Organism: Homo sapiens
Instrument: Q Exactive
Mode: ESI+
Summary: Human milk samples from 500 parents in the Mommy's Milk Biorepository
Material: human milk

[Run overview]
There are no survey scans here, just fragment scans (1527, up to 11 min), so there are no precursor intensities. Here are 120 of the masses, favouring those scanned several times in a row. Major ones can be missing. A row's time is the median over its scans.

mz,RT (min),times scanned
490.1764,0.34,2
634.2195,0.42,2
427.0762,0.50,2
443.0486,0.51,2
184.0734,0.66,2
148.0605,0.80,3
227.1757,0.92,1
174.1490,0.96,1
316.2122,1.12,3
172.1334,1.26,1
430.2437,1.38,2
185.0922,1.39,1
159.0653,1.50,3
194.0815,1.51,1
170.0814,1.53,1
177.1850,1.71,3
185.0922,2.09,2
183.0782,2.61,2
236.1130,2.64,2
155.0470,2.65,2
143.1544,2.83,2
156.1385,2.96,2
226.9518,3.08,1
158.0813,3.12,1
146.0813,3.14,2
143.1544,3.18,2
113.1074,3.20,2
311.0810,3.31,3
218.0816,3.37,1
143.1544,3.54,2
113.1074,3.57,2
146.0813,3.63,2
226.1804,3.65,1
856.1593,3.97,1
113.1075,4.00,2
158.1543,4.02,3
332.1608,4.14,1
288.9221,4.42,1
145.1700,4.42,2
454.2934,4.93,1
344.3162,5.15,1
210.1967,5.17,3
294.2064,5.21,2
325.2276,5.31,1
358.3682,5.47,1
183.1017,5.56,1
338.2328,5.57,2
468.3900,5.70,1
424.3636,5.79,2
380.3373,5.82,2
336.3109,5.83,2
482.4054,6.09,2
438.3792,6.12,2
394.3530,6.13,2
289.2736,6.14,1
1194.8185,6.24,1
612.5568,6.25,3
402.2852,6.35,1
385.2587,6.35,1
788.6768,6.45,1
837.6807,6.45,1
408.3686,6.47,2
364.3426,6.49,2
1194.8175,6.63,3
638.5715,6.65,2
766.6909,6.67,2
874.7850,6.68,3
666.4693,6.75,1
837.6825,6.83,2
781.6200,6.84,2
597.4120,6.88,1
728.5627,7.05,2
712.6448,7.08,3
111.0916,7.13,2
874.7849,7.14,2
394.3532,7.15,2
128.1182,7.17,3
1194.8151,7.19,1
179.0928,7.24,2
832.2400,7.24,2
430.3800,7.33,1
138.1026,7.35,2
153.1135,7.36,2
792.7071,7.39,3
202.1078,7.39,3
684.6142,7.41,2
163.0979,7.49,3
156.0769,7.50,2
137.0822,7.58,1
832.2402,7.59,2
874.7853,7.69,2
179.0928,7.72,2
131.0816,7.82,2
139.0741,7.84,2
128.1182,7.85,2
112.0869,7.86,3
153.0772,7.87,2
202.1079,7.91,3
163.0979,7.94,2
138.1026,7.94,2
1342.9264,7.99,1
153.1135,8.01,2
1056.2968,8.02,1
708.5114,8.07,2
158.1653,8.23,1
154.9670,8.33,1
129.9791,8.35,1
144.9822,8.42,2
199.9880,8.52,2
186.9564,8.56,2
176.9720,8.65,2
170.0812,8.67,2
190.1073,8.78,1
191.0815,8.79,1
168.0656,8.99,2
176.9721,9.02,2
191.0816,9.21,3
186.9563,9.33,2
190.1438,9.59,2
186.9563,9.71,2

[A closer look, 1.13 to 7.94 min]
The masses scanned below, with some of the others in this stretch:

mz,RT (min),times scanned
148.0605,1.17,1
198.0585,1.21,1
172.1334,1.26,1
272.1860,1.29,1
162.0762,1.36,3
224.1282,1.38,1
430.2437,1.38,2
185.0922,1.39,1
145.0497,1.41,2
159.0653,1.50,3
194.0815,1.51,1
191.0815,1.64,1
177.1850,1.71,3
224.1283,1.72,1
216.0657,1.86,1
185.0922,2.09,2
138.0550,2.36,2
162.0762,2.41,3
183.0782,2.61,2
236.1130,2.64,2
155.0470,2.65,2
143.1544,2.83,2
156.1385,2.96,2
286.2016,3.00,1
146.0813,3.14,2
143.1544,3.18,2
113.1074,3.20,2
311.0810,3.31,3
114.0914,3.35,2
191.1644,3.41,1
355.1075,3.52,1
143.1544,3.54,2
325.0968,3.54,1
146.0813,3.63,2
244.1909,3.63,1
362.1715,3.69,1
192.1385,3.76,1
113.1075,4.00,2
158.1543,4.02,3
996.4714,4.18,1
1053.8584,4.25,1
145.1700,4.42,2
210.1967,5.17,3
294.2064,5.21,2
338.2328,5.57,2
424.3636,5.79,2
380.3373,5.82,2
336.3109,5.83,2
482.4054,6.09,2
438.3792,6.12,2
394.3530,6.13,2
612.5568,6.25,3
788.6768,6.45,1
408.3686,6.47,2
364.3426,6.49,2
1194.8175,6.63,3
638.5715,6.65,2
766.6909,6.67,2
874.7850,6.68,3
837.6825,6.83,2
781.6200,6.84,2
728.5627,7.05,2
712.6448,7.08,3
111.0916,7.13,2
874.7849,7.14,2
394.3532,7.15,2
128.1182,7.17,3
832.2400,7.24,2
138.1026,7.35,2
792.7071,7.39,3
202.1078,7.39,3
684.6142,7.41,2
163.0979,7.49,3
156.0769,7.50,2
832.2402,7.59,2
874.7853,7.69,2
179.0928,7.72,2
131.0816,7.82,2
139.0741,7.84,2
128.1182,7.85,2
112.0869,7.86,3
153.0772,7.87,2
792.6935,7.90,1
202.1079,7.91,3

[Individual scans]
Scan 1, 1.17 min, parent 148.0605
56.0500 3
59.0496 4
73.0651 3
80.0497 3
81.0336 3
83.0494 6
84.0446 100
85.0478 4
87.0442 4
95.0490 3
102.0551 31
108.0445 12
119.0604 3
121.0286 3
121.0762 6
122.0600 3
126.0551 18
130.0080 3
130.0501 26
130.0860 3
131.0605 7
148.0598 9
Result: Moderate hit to glutamic acid, NC(CCC(=O)O)C(=O)O; C5H9NO4 as [M+H]+. The formula is firmer than the structure.
Peaks: m/z 56.0500 C3H6N+ loss of C2H4O4; m/z 84.0446 C4H6NO+ loss of CH2O2 + H2O; m/z 102.0551 C4H8NO2+ loss of CH2O2; m/z 130.0501 C5H8NO3+ loss of H2O; m/z 148.0598 C5H10NO4+ (precursor)

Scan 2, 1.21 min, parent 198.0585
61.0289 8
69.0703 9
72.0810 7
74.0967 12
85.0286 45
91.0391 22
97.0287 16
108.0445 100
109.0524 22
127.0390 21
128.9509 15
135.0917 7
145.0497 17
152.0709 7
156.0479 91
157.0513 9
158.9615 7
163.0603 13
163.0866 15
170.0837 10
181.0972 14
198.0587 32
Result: Neutral losses: C2H2O to 156.0479. Tentative formulas, best first: C9H12NO2S+, score 0.71. Top candidate: [M+H]+ of C9H11NO2S. If C9H12NO2S+: fragment formulas: 156.0479 C7H10NOS+, 152.0709 C8H10NO2+, 108.0445 C6H6NO+, 97.0287 C5H5O2+, 85.0286 C4H5O2+, 69.0703 C5H9+, 61.0289 C2H5O2+. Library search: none.

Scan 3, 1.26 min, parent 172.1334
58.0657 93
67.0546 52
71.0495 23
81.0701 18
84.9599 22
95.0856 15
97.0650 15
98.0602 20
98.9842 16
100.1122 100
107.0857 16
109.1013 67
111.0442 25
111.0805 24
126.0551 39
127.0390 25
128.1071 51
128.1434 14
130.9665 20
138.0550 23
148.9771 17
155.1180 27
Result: The ion is C9H18NO2+. Possibly formed in the source. Estimated probability 0.99.
Peaks: m/z 67.0546 C5H7+ loss of C4H11NO2; m/z 71.0495 C4H7O+ loss of C5H11NO; m/z 81.0701 C6H9+ loss of C3H9NO2; m/z 95.0856 C7H11+ loss of C2H7NO2; m/z 97.0650 C6H9O+ loss of C3H9NO; m/z 107.0857 C8H11+; m/z 109.1013 C8H13+ loss of CH5NO2; m/z 111.0805 C7H11O+ loss of C2H7NO

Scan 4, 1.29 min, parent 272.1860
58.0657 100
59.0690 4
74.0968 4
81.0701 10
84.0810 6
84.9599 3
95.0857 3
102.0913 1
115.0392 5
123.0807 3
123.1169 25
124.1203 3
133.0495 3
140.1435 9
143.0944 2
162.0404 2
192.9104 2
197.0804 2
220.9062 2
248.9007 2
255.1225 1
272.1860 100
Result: Ion C14H26NO4+, likely [M+H]+ of C14H25NO4; structure open. Estimated probability 0.96.
Ranked candidates for C14H25NO4 [M+H]+: COC(=O)CCC(=O)OC1CC(C)(C)NC(C)(C)C1, p=0.25; CC1(C)CC(OC(=O)CCCC(=O)O)CC(C)(C)N1, p=0.23; CC(CC(=O)OC1CC(C)(C)NC(C)(C)C1)C(=O)O, p=0.04; none of these, p=0.48
Peaks: m/z 58.0657 C3H8N+; m/z 74.0968 C4H12N+ loss of C10H14O4; m/z 81.0701 C6H9+ loss of C8H17NO4; m/z 84.0810 C5H10N+ loss of C9H16O4; m/z 115.0392 C5H7O3+ loss of C9H19NO; m/z 123.1169 C9H15+ loss of C5H11NO4; m/z 140.1435 C9H18N+ loss of C5H8O4; m/z 272.1860 C14H26NO4+ (precursor)

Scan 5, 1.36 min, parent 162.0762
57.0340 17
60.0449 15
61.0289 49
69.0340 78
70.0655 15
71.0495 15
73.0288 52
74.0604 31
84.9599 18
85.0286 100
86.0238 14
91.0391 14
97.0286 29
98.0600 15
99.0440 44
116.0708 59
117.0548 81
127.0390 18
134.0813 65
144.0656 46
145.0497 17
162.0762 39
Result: The ion is best explained as C6H12NO4+.
Peaks: m/z 57.0340 C3H5O+ loss of C3H7NO3; m/z 60.0449 C2H6NO+ loss of C4H6O3; m/z 61.0289 C2H5O2+ loss of C4H7NO2; m/z 69.0340 C4H5O+ loss of C2H7NO3; m/z 70.0655 C4H8N+ loss of C2H4O4; m/z 71.0495 C4H7O+ loss of C2H5NO3; m/z 73.0288 C3H5O2+ loss of C3H7NO2; m/z 74.0604 C3H8NO+ loss of C3H4O3; m/z 85.0286 C4H5O2+ loss of C2H7NO2; m/z 86.0238 C3H4NO2+ loss of C3H8O2; m/z 91.0391 C3H7O3+ loss of C3H5NO; m/z 97.0286 C5H5O2+; m/z 98.0600 C5H8NO+ loss of CH2O2 + H2O; m/z 99.0440 C5H7O2+ loss of CH5NO2; m/z 116.0708 C5H10NO2+ loss of CH2O2; m/z 117.0548 C5H9O3+ loss of CH3NO; m/z 127.0390 C6H7O3+ loss of H2O + NH3; m/z 134.0813 C5H12NO3+ loss of CO; m/z 144.0656 C6H10NO3+ loss of H2O; m/z 145.0497 C6H9O4+ loss of NH3; m/z 162.0762 C6H12NO4+ (precursor)

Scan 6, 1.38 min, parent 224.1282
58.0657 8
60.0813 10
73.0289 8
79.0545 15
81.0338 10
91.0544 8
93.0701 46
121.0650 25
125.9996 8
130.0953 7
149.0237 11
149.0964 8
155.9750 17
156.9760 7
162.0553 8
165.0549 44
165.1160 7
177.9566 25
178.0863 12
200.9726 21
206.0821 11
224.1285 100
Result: The ion is C12H18NO3+. Estimated probability 1.00.
Peaks: m/z 58.0657 C3H8N+ loss of C9H10O3; m/z 60.0813 C3H10N+ loss of C9H8O3; m/z 73.0289 C3H5O2+ loss of C9H13NO; m/z 79.0545 C6H7+ loss of C6H11NO3; m/z 81.0338 C5H5O+ loss of C7H13NO2; m/z 91.0544 C7H7+ loss of C5H11NO3; m/z 93.0701 C7H9+ loss of C5H9NO3; m/z 121.0650 C8H9O+ loss of C4H9NO2; m/z 149.0964 C10H13O+ loss of C2H5NO2; m/z 162.0553 C9H8NO2+; m/z 165.0549 C9H9O3+ loss of C3H9N; m/z 165.1160 C10H15NO+•; m/z 178.0863 C10H12NO2+ loss of C2H6O; m/z 224.1285 C12H18NO3+ (precursor)

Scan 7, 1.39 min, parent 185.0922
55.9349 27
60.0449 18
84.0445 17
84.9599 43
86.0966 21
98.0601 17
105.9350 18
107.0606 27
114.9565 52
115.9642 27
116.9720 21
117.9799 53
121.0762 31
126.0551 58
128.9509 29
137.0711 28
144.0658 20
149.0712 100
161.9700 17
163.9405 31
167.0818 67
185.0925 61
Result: The ion is C8H13N2O3+. Estimated probability 0.97.
Ranked candidates for C8H12N2O3 [M+H]+: 4-pyrazin-2-ylbutane-1,2,3-triol, OCC(O)C(O)Cc1cnccn1, p=0.22; 3-[3-(hydroxymethyl)pyrazin-2-yl]propane-1,2-diol, OCc1nccnc1CC(O)CO, p=0.06; none of these, p=0.72
Peaks: m/z 60.0449 C2H6NO+ loss of C6H7NO2; m/z 84.0445 C4H6NO+ loss of C4H7NO2; m/z 86.0966 C5H12N+ loss of C3HNO3; m/z 98.0601 C5H8NO+ loss of C3H5NO2; m/z 107.0606 C6H7N2+ loss of C2H6O3; m/z 121.0762 C7H9N2+ loss of CH2O2 + H2O; m/z 126.0551 C6H8NO2+ loss of C2H5NO; m/z 137.0711 C7H9N2O+ loss of CH4O2; m/z 144.0658 C6H10NO3+ loss of C2H3N; m/z 149.0712 C8H9N2O+ loss of 2 H2O; m/z 167.0818 C8H11N2O2+ loss of H2O; m/z 185.0925 C8H13N2O3+ (precursor)

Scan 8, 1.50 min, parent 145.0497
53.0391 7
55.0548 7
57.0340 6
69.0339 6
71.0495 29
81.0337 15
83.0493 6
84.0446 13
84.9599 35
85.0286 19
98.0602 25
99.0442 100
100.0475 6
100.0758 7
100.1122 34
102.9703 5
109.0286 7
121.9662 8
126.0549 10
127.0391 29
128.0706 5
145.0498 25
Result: The ion is C6H9O4+. Estimated probability 1.00.
Peaks: m/z 53.0391 C4H5+ loss of C2H4O4; m/z 55.0548 C4H7+ loss of C2H2O4; m/z 57.0340 C3H5O+ loss of C3H4O3; m/z 69.0339 C4H5O+ loss of C2H4O3; m/z 71.0495 C4H7O+ loss of C2H2O3; m/z 81.0337 C5H5O+ loss of CH2O2 + H2O; m/z 83.0493 C5H7O+ loss of CH2O3; m/z 85.0286 C4H5O2+ loss of C2H4O2; m/z 99.0442 C5H7O2+ loss of CH2O2; m/z 109.0286 C6H5O2+ loss of 2 H2O; m/z 127.0391 C6H7O3+ loss of H2O; m/z 145.0498 C6H9O4+ (precursor)

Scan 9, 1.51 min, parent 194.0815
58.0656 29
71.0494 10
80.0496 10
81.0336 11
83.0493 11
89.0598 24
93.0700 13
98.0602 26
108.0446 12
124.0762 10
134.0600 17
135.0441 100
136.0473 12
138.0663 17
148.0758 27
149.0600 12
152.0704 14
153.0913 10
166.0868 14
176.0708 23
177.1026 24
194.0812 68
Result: The ion is C10H12NO3+. Estimated probability 0.99.
Peaks: m/z 58.0656 C3H8N+ loss of C7H4O3; m/z 71.0494 C4H7O+ loss of C6H5NO2; m/z 80.0496 C5H6N+ loss of C5H6O3; m/z 81.0336 C5H5O+ loss of C5H7NO2; m/z 83.0493 C5H7O+ loss of C5H5NO2; m/z 89.0598 C4H9O2+ loss of C6H3NO; m/z 93.0700 C7H9+ loss of C3H3NO3; m/z 98.0602 C5H8NO+ loss of C5H4O2; m/z 108.0446 C6H6NO+ loss of C4H6O2; m/z 124.0762 C7H10NO+ loss of C3H2O2; m/z 134.0600 C8H8NO+ loss of C2H4O2; m/z 135.0441 C8H7O2+ loss of C2H5NO; m/z 148.0758 C9H10NO+ loss of CH2O2; m/z 149.0600 C9H9O2+ loss of CH3NO; m/z 152.0704 C8H10NO2+ loss of C2H2O; m/z 166.0868 C9H12NO2+ loss of CO; m/z 176.0708 C10H10NO2+ loss of H2O; m/z 194.0812 C10H12NO3+ (precursor)

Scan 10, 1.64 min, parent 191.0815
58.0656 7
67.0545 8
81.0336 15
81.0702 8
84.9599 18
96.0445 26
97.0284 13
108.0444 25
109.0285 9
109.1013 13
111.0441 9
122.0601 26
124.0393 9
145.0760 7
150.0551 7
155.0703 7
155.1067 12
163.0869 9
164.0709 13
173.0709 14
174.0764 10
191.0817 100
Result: The ion is C10H11N2O2+. Estimated probability 0.98.
Peaks: m/z 67.0545 C5H7+ loss of C5H4N2O2; m/z 81.0336 C5H5O+ loss of C5H6N2O; m/z 81.0702 C6H9+ loss of C4H2N2O2; m/z 96.0445 C5H6NO+ loss of C5H5NO; m/z 97.0284 C5H5O2+ loss of C5H6N2; m/z 108.0444 C6H6NO+ loss of C4H5NO; m/z 109.0285 C6H5O2+ loss of C4H6N2; m/z 111.0441 C6H7O2+ loss of C4H4N2; m/z 122.0601 C7H8NO+ loss of C3H3NO; m/z 124.0393 C6H6NO2+ loss of C4H5N; m/z 145.0760 C9H9N2+ loss of CH2O2; m/z 150.0551 C8H8NO2+ loss of C2H3N; m/z 163.0869 C9H11N2O+ loss of CO; m/z 164.0709 C9H10NO2+ loss of HCN; m/z 173.0709 C10H9N2O+ loss of H2O; m/z 191.0817 C10H11N2O2+ (precursor)

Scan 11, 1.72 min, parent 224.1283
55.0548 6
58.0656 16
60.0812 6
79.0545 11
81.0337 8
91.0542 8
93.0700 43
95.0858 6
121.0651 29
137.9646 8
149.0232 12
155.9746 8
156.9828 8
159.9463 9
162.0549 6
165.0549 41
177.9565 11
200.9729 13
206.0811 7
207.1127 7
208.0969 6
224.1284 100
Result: The ion is C12H18NO3+. Estimated probability 1.00.
Peaks: m/z 55.0548 C4H7+ loss of C8H11NO3; m/z 58.0656 C3H8N+ loss of C9H10O3; m/z 60.0812 C3H10N+ loss of C9H8O3; m/z 79.0545 C6H7+ loss of C6H11NO3; m/z 81.0337 C5H5O+ loss of C7H13NO2; m/z 91.0542 C7H7+ loss of C5H11NO3; m/z 93.0700 C7H9+ loss of C5H9NO3; m/z 95.0858 C7H11+ loss of C5H7NO3; m/z 121.0651 C8H9O+ loss of C4H9NO2; m/z 162.0549 C9H8NO2+; m/z 165.0549 C9H9O3+ loss of C3H9N; m/z 208.0969 C11H14NO3+ loss of CH4; m/z 224.1284 C12H18NO3+ (precursor)

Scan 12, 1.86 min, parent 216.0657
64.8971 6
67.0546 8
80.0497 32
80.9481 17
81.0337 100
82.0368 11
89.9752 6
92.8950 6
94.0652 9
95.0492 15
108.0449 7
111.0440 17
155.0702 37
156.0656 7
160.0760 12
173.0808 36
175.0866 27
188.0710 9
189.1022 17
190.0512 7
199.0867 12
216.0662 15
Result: The ion is C12H10NO3+. This ion alone may not settle the call. Estimated probability 0.92.
Peaks: m/z 80.0497 C5H6N+ loss of C7H4O3; m/z 81.0337 C5H5O+ loss of C7H5NO2; m/z 95.0492 C6H7O+ loss of C6H3NO2; m/z 108.0449 C6H6NO+ loss of C6H4O2; m/z 111.0440 C6H7O2+ loss of C6H3NO; m/z 160.0760 C10H10NO+ loss of C2O2; m/z 188.0710 C11H10NO2+ loss of CO; m/z 216.0662 C12H10NO3+ (precursor)

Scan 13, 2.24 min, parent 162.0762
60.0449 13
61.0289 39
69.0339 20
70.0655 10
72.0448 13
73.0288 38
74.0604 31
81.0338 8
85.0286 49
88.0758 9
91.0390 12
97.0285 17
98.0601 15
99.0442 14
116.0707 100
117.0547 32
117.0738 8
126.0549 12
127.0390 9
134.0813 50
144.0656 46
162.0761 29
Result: The ion is C6H12NO4+. Estimated probability 1.00.
Peaks: m/z 60.0449 C2H6NO+ loss of C4H6O3; m/z 61.0289 C2H5O2+ loss of C4H7NO2; m/z 69.0339 C4H5O+ loss of C2H7NO3; m/z 70.0655 C4H8N+ loss of C2H4O4; m/z 72.0448 C3H6NO+ loss of C3H6O3; m/z 73.0288 C3H5O2+ loss of C3H7NO2; m/z 74.0604 C3H8NO+ loss of C3H4O3; m/z 81.0338 C5H5O+; m/z 85.0286 C4H5O2+ loss of C2H7NO2; m/z 88.0758 C4H10NO+ loss of C2H2O3; m/z 91.0390 C3H7O3+ loss of C3H5NO; m/z 97.0285 C5H5O2+; m/z 98.0601 C5H8NO+ loss of CH2O2 + H2O; m/z 99.0442 C5H7O2+ loss of CH5NO2; m/z 116.0707 C5H10NO2+ loss of CH2O2; m/z 117.0547 C5H9O3+ loss of CH3NO; m/z 126.0549 C6H8NO2+ loss of 2 H2O; m/z 127.0390 C6H7O3+ loss of H2O + NH3; m/z 134.0813 C5H12NO3+ loss of CO; m/z 144.0656 C6H10NO3+ loss of H2O; m/z 162.0761 C6H12NO4+ (precursor)

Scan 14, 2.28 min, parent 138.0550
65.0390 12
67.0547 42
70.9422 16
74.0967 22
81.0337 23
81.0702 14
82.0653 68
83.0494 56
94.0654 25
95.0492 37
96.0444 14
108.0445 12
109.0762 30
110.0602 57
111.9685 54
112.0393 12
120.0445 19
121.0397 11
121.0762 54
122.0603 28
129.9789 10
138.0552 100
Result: The ion is C7H8NO2+. Estimated probability 0.99.
Peaks: m/z 65.0390 C5H5+ loss of C2H3NO2; m/z 67.0547 C5H7+ loss of C2HNO2; m/z 81.0337 C5H5O+ loss of C2H3NO; m/z 82.0653 C5H8N+ loss of C2O2; m/z 83.0494 C5H7O+ loss of C2HNO; m/z 94.0654 C6H8N+ loss of CO2; m/z 95.0492 C6H7O+ loss of HNCO; m/z 96.0444 C5H6NO+ loss of C2H2O; m/z 108.0445 C6H6NO+ loss of CH2O; m/z 110.0602 C6H8NO+ loss of CO; m/z 112.0393 C5H6NO2+ loss of C2H2; m/z 120.0445 C7H6NO+ loss of H2O; m/z 138.0552 C7H8NO2+ (precursor)

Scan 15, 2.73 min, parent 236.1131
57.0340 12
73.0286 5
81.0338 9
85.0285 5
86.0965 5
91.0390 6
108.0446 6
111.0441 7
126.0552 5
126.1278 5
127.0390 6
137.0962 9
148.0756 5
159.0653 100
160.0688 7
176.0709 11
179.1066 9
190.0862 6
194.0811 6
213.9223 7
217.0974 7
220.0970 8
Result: The ion is C9H18NO6+. Estimated probability 0.99.
Ranked candidates for C9H14O6 [M+NH4]+: triacetin, CC(=O)OCC(COC(C)=O)OC(C)=O, p=0.10; none of these, p=0.90
Peaks: m/z 57.0340 C3H5O+ loss of C6H13NO5; m/z 73.0286 C3H5O2+ loss of C6H13NO4; m/z 81.0338 C5H5O+; m/z 85.0285 C4H5O2+ loss of C5H13NO4; m/z 86.0965 C5H12N+ loss of C4H6O6; m/z 91.0390 C3H7O3+ loss of C6H11NO3; m/z 108.0446 C6H6NO+; m/z 111.0441 C6H7O2+; m/z 126.0552 C6H8NO2+; m/z 127.0390 C6H7O3+; m/z 159.0653 C7H11O4+ loss of C2H7NO2

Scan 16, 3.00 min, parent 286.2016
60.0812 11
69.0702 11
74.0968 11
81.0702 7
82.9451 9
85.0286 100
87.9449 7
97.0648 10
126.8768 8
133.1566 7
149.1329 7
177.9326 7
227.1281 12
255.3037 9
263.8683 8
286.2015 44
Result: CAR 8:1, C15H27NO4, [M+H]+; acylcarnitine by its class-specific fragments.
Peaks: m/z 60.0812 C3H10N+; m/z 69.0702 C5H9+; m/z 74.0968 C4H12N+; m/z 81.0702 C6H9+; m/z 85.0286 C4H5O2+; m/z 97.0648 C6H9O+ loss of C9H19NO3; m/z 149.1329 C11H17+ loss of C4H11NO4; m/z 227.1281 C12H19O4+ loss of C3H9N; m/z 286.2015 C15H28NO4+ (precursor)

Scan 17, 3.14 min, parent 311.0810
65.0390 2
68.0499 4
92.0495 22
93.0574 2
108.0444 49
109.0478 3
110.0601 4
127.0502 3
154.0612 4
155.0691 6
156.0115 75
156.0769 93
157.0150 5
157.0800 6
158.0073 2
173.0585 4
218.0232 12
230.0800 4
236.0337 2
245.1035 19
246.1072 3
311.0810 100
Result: [M+H]+ of Sulfadimethoxine (C12H14N4O4S); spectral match. COc1cc(NS(=O)(=O)c2ccc(N)cc2)nc(OC)n1 Ambiguous: Sulfadoxine (COc1ncnc(NS(=O)(=O)c2ccc(N)cc2)c1OC) fits too.
Peaks: m/z 65.0390 C5H5+; m/z 68.0499 C4H6N+; m/z 92.0495 C6H6N+; m/z 108.0444 C6H6NO+; m/z 110.0601 C6H8NO+; m/z 127.0502 C5H7N2O2+ loss of C7H8N2O2S; m/z 154.0612 C6H8N3O2+ loss of C6H7NO2S; m/z 156.0115 C6H6NO2S+ loss of C6H9N3O2; m/z 156.0769 C6H10N3O2+ loss of C6H5NO2S; m/z 218.0232 C6H8N3O4S+ loss of C6H7N; m/z 245.1035 C12H13N4O2+ loss of H2O2S; m/z 311.0810 C12H15N4O4S+ (precursor)

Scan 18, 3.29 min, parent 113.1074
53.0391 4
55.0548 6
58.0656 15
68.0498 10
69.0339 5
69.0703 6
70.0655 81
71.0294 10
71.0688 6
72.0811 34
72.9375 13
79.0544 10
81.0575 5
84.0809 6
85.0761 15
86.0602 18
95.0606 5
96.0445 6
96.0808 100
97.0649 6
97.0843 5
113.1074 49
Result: The ion is C6H13N2+. Estimated probability 1.00.
Peaks: m/z 55.0548 C4H7+ loss of C2H6N2; m/z 58.0656 C3H8N+ loss of C3H5N; m/z 68.0498 C4H6N+ loss of C2H7N; m/z 69.0703 C5H9+ loss of CH4N2; m/z 70.0655 C4H8N+ loss of C2H5N; m/z 72.0811 C4H10N+ loss of C2H3N; m/z 84.0809 C5H10N+ loss of CH3N; m/z 85.0761 C4H9N2+ loss of C2H4; m/z 96.0808 C6H10N+ loss of NH3; m/z 113.1074 C6H13N2+ (precursor)

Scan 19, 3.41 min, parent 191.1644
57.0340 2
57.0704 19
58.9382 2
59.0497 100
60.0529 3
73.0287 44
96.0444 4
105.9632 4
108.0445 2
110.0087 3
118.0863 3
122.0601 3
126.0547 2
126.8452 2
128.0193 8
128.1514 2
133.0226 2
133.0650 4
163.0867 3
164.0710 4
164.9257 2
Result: Ion C10H23O3+, likely [M+H]+ of C10H22O3; structure open. Estimated probability 0.97.
Ranked candidates for C10H22O3 [M+H]+: 1-(1-butoxypropan-2-yloxy)propan-2-ol, CCCCOCC(C)OCC(C)O, p=0.22; 2-(2-butoxypropoxy)propan-1-ol, CCCCOC(C)COC(C)CO, p=0.06; 3-(3-butoxypropoxy)propan-1-ol, CCCCOCCCOCCCO (in silico), p=0.04; none of these, p=0.68
Peaks: m/z 57.0704 C4H9+ loss of C6H14O3; m/z 59.0497 C3H7O+ loss of C7H16O2; m/z 73.0287 C3H5O2+

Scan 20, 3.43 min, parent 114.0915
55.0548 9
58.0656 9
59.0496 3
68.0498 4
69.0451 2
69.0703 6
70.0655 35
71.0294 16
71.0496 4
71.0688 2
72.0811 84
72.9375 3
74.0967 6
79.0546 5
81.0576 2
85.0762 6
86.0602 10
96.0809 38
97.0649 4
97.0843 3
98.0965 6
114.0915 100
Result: Ion C6H12NO+, likely [M+H]+ of C6H11NO; structure open. Estimated probability 0.88.
Ranked candidates for C6H11NO [M+H]+: 3-iminohexan-2-one, CCCC(=N)C(C)=O, p=0.08; 2-Acetylpyrrolidine, CC(=O)C1CCCN1, p=0.05; 5-iminohexan-2-one, CC(=N)CCC(C)=O, p=0.03; none of these, p=0.84
Peaks: m/z 55.0548 C4H7+ loss of C2H5NO; m/z 58.0656 C3H8N+ loss of C3H4O; m/z 68.0498 C4H6N+ loss of C2H6O; m/z 69.0703 C5H9+ loss of CH3NO; m/z 70.0655 C4H8N+ loss of C2H4O; m/z 71.0496 C4H7O+ loss of C2H5N; m/z 72.0811 C4H10N+ loss of C2H2O; m/z 79.0546 C6H7+ loss of H2O + NH3; m/z 86.0602 C4H8NO+ loss of C2H4; m/z 96.0809 C6H10N+ loss of H2O; m/z 97.0649 C6H9O+ loss of NH3; m/z 114.0915 C6H12NO+ (precursor)

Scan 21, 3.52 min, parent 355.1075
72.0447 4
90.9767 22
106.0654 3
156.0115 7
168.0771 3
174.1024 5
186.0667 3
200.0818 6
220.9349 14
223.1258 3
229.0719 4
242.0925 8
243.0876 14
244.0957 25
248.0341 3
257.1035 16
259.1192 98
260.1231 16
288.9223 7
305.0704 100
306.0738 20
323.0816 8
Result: Ion C14H19N4O5S+, likely [M+H]+ of C14H18N4O5S; structure open. Estimated probability 0.95.
Peaks: m/z 72.0447 C3H6NO+; m/z 156.0115 C6H6NO2S+ loss of C8H13N3O3; m/z 174.1024 C10H12N3+ loss of C4H7NO5S; m/z 200.0818 C11H10N3O+ loss of C3H9NO4S; m/z 229.0719 C11H9N4O2+; m/z 242.0925 C13H12N3O2+; m/z 243.0876 C12H11N4O2+; m/z 244.0957 C12H12N4O2+•; m/z 257.1035 C13H13N4O2+; m/z 259.1192 C13H15N4O2+ loss of CH4O3S; m/z 305.0704 C13H13N4O3S+; m/z 323.0816 C13H15N4O4S+ loss of CH4O

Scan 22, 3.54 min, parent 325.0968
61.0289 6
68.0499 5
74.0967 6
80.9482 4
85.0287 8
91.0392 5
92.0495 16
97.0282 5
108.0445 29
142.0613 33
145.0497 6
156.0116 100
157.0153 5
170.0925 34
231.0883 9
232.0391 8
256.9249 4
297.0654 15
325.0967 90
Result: Ion C13H17N4O4S+, likely [M+H]+ of C13H16N4O4S; structure open. Estimated probability 0.98.
Ranked candidates for C13H16N4O4S [M+H]+: CCOc1nc(NS(=O)(=O)c2ccc(N)cc2)cc(OC)n1 (in silico), p=0.09; CCOc1cc(NS(=O)(=O)c2ccc(N)cc2)nc(OC)n1 (in silico), p=0.05; CCOc1cc(OC)nc(NS(=O)(=O)c2ccc(N)cc2)n1 (in silico), p=0.03; none of these, p=0.83
Peaks: m/z 61.0289 C2H5O2+; m/z 68.0499 C4H6N+; m/z 74.0967 C4H12N+; m/z 85.0287 C4H5O2+; m/z 91.0392 C3H7O3+; m/z 92.0495 C6H6N+; m/z 97.0282 C5H5O2+; m/z 108.0445 C6H6NO+; m/z 142.0613 C5H8N3O2+ loss of C8H9NO2S; m/z 145.0497 C6H9O4+ loss of C7H8N4S; m/z 156.0116 C6H6NO2S+ loss of C7H11N3O2; m/z 170.0925 C7H12N3O2+ loss of C6H5NO2S; m/z 231.0883 C11H11N4O2+ loss of C2H6O2S; m/z 232.0391 C7H10N3O4S+ loss of C6H7N; m/z 297.0654 C11H13N4O4S+ loss of C2H4; m/z 325.0967 C13H17N4O4S+ (precursor)

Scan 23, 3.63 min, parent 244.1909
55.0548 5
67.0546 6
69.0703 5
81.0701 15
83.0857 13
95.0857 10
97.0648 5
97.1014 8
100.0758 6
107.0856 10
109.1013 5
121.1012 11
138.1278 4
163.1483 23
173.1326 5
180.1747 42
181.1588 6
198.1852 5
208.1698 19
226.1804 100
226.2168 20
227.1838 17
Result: Ion C13H26NO3+, likely [M+H]+ of C13H25NO3; structure open. Estimated probability 0.97.
Ranked candidates for C13H25NO3 [M+H]+: 13-amino-13-oxotridecanoic acid, NC(=O)CCCCCCCCCCCC(=O)O (in silico), p=0.21; none of these, p=0.79
Peaks: m/z 55.0548 C4H7+ loss of C9H19NO3; m/z 67.0546 C5H7+ loss of C8H19NO3; m/z 69.0703 C5H9+ loss of C8H17NO3; m/z 81.0701 C6H9+ loss of C7H17NO3; m/z 83.0857 C6H11+ loss of C7H15NO3; m/z 95.0857 C7H11+ loss of C6H15NO3; m/z 97.0648 C6H9O+ loss of C7H17NO2; m/z 97.1014 C7H13+ loss of C6H13NO3; m/z 100.0758 C5H10NO+ loss of C8H16O2; m/z 107.0856 C8H11+; m/z 109.1013 C8H13+ loss of C5H13NO3; m/z 121.1012 C9H13+; m/z 138.1278 C9H16N+ loss of C4H10O3; m/z 163.1483 C12H19+; m/z 173.1326 C13H17+; m/z 180.1747 C12H22N+ loss of CH2O2 + H2O; m/z 181.1588 C12H21O+ loss of CH5NO2; m/z 198.1852 C12H24NO+ loss of CH2O2; m/z 208.1698 C13H22NO+ loss of 2 H2O; m/z 226.1804 C13H24NO2+ loss of H2O

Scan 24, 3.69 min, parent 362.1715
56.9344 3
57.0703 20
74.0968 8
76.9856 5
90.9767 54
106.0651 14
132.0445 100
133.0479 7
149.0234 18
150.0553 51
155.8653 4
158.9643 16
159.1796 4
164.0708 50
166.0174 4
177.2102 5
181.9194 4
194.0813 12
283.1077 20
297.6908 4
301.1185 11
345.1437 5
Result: Ion C18H24N3O5+, likely [M+NH4]+ of C18H20N2O5; structure open. Estimated probability 0.97.
Ranked candidates for C18H20N2O5 [M+NH4]+: COC(=O)Nc1ccc(Cc2ccc(NC(=O)OCCO)cc2)cc1 (in silico), p=0.22; none of these, p=0.78
Peaks: m/z 57.0703 C4H9+; m/z 74.0968 C4H12N+; m/z 106.0651 C7H8N+; m/z 132.0445 C8H6NO+; m/z 149.0234 C8H5O3+; m/z 150.0553 C8H8NO2+; m/z 164.0708 C9H10NO2+ loss of C9H14N2O3; m/z 194.0813 C10H12NO3+ loss of C8H12N2O2; m/z 283.1077 C16H15N2O3+; m/z 301.1185 C16H17N2O4+ loss of C2H7NO

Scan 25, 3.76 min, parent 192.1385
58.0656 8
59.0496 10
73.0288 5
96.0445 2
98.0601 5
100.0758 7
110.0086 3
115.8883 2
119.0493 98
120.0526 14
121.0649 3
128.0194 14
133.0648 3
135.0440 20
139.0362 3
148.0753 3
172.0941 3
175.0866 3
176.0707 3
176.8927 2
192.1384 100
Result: The ion is C12H18NO+. Estimated probability 1.00.
Peaks: m/z 58.0656 C3H8N+ loss of C9H10O; m/z 59.0496 C3H7O+ loss of C9H11N; m/z 98.0601 C5H8NO+ loss of C7H10; m/z 100.0758 C5H10NO+ loss of C7H8; m/z 119.0493 C8H7O+ loss of C4H11N; m/z 192.1384 C12H18NO+ (precursor)

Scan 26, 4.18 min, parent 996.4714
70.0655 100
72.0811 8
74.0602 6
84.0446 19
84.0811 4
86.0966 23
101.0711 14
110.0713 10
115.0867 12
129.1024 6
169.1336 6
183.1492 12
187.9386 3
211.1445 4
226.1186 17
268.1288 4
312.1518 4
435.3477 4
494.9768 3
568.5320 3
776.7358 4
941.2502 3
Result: Small ions: 169.1336 C9H17N2O+, 129.1024 C6H13N2O+, 115.0867 C5H11N2O+, 110.0713 C5H8N3+, 101.0711 C4H9N2O+, 86.0966 C5H12N+, 84.0446 C4H6NO+, 74.0602 C3H8NO+, 72.0811 C4H10N+, 70.0655 C4H8N+. No formula scored well. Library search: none.

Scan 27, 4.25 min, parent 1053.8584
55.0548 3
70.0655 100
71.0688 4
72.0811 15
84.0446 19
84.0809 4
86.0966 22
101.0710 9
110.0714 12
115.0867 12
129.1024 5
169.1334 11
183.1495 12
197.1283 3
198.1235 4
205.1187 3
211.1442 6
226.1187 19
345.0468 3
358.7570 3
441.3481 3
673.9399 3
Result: Small ions: 169.1334 C9H17N2O+, 129.1024 C6H13N2O+, 115.0867 C5H11N2O+, 110.0714 C5H8N3+, 101.0710 C4H9N2O+, 86.0966 C5H12N+, 84.0446 C4H6NO+, 72.0811 C4H10N+, 70.0655 C4H8N+. No formula scored well. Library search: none.

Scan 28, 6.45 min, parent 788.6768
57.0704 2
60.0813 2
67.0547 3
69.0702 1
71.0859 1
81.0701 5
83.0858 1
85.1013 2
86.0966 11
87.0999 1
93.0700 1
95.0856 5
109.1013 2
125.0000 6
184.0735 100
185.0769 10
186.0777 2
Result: Small ions: 95.0856 C7H11+, 86.0966 C5H12N+. No formula scored well. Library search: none.

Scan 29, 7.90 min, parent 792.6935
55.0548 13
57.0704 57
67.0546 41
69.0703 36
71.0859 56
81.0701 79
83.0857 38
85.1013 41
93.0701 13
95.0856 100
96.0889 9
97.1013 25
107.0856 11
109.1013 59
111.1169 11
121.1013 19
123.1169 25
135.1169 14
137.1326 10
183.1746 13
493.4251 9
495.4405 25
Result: Small ions: 137.1326 C10H17+, 135.1169 C10H15+, 123.1169 C9H15+, 121.1013 C9H13+, 111.1169 C8H15+, 109.1013 C8H13+, 107.0856 C8H11+, 97.1013 C7H13+, 95.0856 C7H11+, 93.0701 C7H9+, 85.1013 C6H13+, 83.0857 C6H11+, 81.0701 C6H9+, 71.0859 C5H11+, 69.0703 C5H9+, 67.0546 C5H7+, 57.0704 C4H9+. No formula scored well. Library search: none.

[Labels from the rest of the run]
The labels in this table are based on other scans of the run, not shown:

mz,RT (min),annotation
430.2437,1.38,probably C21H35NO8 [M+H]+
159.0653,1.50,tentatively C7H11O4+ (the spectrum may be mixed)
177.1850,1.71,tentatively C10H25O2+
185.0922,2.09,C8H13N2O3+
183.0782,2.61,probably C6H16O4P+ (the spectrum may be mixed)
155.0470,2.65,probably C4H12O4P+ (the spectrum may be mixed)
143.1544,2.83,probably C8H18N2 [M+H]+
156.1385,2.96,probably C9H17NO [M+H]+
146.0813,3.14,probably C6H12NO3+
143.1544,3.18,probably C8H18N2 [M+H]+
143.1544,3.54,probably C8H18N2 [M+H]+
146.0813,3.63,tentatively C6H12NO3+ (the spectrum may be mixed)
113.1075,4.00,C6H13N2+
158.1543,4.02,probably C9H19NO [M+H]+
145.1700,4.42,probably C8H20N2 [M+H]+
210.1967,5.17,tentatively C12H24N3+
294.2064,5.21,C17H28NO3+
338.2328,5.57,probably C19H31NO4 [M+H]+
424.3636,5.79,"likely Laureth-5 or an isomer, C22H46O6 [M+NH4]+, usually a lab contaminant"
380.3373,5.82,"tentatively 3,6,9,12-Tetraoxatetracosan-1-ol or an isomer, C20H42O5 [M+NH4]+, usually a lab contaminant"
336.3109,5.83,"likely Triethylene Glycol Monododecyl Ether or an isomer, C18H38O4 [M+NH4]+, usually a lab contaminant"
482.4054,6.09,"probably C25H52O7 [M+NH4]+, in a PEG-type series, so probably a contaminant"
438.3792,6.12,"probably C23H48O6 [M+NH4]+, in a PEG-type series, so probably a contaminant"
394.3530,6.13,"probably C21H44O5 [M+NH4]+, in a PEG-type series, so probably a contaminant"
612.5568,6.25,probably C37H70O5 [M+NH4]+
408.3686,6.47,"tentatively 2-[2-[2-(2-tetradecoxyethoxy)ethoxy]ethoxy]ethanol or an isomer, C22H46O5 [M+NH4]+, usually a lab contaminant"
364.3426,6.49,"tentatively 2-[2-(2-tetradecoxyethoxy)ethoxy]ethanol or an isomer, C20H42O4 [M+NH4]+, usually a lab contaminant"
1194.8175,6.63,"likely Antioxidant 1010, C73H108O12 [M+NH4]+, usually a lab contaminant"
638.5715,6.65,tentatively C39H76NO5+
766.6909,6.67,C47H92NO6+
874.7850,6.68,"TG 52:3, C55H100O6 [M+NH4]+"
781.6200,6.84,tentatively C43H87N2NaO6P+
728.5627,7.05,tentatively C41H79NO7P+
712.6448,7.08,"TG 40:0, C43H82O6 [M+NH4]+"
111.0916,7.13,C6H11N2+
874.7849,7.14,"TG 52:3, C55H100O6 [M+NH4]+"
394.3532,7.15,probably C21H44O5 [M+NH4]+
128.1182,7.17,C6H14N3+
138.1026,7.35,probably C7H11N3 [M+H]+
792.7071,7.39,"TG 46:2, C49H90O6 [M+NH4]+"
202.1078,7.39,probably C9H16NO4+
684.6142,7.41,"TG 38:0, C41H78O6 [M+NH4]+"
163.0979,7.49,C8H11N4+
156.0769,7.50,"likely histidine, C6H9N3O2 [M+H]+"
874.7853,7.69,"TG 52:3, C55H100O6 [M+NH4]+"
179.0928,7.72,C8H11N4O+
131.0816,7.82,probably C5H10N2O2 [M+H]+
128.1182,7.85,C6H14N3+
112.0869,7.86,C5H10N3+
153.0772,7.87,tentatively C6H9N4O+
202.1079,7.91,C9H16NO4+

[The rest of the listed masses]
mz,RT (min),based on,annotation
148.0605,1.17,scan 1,"tentatively glutamic acid or an isomer, C5H9NO4 [M+H]+"
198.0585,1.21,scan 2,unassigned
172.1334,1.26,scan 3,C9H18NO2+
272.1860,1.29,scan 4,probably C14H25NO4 [M+H]+
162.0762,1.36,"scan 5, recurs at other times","C6H12NO4+ (perhaps background, or a peak's tail)"
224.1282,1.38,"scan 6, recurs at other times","C12H18NO3+ (perhaps background, or a peak's tail)"
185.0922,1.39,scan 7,C8H13N2O3+
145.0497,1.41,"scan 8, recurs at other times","C6H9O4+ (perhaps background, or a peak's tail)"
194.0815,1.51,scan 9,C10H12NO3+
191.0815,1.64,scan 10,C10H11N2O2+
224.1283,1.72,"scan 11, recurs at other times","C12H18NO3+ (perhaps background, or a peak's tail)"
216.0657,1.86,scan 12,probably C12H10NO3+
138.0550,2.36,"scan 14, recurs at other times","C7H8NO2+ (perhaps background, or a peak's tail)"
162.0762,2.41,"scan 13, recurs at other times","C6H12NO4+ (perhaps background, or a peak's tail)"
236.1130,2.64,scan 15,C9H18NO6+
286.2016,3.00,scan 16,"CAR 8:1, C15H27NO4 [M+H]+"
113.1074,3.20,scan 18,C6H13N2+
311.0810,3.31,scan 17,"putatively Sulfadimethoxine or an isomer, C12H14N4O4S [M+H]+, often an added standard"
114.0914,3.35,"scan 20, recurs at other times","probably C6H11NO [M+H]+ (perhaps background, or a peak's tail)"
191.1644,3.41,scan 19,probably C10H22O3 [M+H]+
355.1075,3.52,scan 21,probably C14H18N4O5S [M+H]+
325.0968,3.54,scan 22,probably C13H16N4O4S [M+H]+
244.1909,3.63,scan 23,probably C13H25NO3 [M+H]+
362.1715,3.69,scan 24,probably C18H20N2O5 [M+NH4]+
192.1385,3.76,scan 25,C12H18NO+
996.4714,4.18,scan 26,unassigned
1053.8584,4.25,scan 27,unassigned
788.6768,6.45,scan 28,unassigned
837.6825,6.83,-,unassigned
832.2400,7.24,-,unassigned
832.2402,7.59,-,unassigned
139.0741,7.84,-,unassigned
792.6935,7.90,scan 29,unassigned